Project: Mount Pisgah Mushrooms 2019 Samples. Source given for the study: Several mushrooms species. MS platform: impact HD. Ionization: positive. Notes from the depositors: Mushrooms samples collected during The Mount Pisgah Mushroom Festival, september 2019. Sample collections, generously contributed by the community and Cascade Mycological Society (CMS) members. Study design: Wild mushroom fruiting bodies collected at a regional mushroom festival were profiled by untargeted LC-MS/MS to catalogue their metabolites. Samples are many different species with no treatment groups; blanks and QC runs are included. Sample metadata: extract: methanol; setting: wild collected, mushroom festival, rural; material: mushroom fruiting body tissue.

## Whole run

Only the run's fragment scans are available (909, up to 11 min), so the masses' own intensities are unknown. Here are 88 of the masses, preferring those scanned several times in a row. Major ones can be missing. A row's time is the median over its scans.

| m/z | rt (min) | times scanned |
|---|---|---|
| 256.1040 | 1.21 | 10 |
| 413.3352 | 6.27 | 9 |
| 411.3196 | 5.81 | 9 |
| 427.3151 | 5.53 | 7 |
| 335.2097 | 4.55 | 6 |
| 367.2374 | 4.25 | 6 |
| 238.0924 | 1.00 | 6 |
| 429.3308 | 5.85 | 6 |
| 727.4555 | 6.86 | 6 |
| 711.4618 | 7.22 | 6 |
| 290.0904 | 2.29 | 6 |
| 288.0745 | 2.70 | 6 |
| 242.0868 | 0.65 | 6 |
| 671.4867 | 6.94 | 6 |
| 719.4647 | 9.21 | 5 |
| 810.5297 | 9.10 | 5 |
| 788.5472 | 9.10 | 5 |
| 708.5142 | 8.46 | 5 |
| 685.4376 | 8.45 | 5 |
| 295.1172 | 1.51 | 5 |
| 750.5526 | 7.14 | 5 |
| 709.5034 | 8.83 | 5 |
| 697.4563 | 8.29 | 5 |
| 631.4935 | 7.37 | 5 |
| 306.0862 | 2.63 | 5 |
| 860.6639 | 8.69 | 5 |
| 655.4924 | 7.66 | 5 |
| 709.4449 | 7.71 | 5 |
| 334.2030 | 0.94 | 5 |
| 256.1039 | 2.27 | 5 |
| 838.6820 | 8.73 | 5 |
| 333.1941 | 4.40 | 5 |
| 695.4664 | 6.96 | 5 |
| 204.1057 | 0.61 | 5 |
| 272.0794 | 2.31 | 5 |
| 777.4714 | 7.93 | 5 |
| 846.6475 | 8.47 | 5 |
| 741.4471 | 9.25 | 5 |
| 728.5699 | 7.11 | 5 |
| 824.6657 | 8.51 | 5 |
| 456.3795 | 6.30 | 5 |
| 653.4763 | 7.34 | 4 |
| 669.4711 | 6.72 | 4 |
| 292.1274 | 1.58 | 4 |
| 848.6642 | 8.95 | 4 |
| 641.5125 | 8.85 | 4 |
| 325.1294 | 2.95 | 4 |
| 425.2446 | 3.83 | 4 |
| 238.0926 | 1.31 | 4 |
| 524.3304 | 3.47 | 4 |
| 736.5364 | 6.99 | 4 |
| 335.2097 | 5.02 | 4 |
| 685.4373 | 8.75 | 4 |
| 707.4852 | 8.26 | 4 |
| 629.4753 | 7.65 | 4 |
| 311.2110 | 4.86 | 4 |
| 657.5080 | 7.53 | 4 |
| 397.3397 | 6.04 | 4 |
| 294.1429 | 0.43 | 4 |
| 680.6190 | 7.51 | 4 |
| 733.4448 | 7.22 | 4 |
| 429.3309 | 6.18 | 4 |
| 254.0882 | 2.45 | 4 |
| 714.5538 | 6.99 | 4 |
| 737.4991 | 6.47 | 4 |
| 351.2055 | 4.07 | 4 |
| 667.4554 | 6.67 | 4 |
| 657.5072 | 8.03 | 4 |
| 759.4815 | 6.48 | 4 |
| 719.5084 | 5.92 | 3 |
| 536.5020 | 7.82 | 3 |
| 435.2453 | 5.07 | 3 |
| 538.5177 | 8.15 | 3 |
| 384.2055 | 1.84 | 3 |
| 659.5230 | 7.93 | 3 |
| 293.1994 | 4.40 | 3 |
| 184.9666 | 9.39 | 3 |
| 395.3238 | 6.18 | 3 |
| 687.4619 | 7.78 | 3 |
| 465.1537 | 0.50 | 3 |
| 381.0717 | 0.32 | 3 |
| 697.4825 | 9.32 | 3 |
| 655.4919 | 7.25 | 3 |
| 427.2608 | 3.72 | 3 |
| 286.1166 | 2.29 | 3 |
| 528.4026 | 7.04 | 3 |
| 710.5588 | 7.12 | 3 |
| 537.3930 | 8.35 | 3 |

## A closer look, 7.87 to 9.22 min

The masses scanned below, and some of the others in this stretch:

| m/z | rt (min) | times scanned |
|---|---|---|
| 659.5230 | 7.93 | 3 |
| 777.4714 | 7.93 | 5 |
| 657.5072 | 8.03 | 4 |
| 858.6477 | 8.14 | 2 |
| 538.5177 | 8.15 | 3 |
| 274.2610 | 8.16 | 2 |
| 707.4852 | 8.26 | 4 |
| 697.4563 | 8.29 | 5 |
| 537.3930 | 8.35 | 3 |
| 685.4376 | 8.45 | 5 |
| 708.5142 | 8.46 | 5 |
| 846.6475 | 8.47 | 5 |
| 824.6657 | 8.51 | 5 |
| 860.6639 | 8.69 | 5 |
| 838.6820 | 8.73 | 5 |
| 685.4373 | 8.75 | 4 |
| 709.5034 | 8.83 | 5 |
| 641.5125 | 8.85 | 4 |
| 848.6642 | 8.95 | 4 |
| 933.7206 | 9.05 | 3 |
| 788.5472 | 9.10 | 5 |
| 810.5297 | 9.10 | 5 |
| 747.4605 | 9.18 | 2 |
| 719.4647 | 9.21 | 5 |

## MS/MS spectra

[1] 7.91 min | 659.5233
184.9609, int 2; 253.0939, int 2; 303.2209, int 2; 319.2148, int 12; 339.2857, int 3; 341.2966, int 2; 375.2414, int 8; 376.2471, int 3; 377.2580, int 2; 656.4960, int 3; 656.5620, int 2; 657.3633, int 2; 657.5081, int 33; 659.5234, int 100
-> The ion is C39H72NaO6+. A better scan would help confirm this.

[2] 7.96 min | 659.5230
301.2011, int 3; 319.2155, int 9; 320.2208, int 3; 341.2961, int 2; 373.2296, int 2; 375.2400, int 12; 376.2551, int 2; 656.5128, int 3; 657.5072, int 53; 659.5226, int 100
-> The ion is C39H72NaO6+. A better scan would help confirm this.

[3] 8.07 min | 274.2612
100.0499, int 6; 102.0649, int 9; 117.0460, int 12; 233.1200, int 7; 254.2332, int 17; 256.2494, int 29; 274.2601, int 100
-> Mass differences fit H2O to 256.2494. No confident formula. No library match.

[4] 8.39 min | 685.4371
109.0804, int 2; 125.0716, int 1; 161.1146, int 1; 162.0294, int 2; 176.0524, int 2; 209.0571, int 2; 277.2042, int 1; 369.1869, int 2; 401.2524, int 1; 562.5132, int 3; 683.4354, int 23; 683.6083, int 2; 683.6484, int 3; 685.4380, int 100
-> Ion formula probably C42H63NaO4P+. Another ion of the same compound would help confirm this.

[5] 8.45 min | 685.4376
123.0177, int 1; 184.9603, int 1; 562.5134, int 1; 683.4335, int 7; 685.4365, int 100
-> The ion is C42H63NaO4P+. Another ion of the same compound would help confirm this.

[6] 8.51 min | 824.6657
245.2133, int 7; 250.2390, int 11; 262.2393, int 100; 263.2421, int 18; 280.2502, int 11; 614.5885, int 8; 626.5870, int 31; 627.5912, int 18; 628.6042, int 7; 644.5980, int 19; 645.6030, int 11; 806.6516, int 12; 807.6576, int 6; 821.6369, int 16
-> Mass differences fit H2O to 806.6516, C6H12O6 to 644.5980. No confident formula. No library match.

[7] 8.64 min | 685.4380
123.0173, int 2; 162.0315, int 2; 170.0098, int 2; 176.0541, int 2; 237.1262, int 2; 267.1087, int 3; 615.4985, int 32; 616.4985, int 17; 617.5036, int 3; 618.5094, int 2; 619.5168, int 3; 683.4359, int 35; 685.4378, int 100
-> Ion formula probably C42H63NaO4P+. Another ion of the same compound would help confirm this.

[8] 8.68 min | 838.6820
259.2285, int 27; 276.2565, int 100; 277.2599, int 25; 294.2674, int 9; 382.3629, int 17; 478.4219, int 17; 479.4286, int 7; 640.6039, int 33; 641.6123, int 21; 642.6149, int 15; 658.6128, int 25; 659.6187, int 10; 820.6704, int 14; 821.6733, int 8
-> Ion formula probably C49H92NO9+.

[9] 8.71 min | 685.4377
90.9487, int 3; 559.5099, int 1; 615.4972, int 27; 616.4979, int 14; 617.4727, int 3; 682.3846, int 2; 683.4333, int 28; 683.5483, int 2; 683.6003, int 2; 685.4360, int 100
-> Ion formula probably C42H63NaO4P+. Another ion of the same compound would help confirm this.

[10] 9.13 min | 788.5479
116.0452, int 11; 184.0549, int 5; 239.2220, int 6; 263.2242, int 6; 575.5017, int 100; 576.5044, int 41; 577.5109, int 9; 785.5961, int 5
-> Ion formula probably C42H79NO10P+. A better scan would help confirm this. (p = 0.71).
Peak formulas, by exact mass: m/z 575.5017 C37H67O4+

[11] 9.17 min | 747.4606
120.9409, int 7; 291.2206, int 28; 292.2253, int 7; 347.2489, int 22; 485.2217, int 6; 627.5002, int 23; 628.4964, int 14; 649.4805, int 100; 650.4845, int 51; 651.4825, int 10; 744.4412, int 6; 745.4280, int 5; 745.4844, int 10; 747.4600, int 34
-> A weak lead: PA 37:5;O, C40H69O9P, [M+Na]+. (p = 0.58).
Peak formulas, by exact mass: m/z 649.4805 C40H66NaO5+; m/z 650.4845 C40H67NaO5+•; m/z 747.4600 C40H69NaO9P+ (precursor)

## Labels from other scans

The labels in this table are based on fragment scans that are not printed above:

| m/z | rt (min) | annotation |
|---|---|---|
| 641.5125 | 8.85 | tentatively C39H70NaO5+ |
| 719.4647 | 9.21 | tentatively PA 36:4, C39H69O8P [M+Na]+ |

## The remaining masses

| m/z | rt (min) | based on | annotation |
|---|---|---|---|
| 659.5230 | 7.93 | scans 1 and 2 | probably C39H72NaO6+ |
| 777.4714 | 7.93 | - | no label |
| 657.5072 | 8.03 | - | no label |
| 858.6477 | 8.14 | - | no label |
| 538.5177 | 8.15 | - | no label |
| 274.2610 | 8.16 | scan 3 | no label |
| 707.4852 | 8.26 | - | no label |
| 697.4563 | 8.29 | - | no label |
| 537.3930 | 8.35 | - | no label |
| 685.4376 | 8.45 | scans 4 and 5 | tentatively C42H63NaO4P+ |
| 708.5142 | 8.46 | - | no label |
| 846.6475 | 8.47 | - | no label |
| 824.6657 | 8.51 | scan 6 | no label |
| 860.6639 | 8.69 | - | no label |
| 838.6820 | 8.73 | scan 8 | tentatively C49H92NO9+ |
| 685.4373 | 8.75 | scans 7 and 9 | tentatively C42H63NaO4P+ |
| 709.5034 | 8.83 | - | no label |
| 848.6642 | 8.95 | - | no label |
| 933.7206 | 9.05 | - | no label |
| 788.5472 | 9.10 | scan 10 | tentatively C42H79NO10P+ |
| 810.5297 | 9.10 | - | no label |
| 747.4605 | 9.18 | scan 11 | tentatively PA 37:5;O, C40H69O9P [M+Na]+ |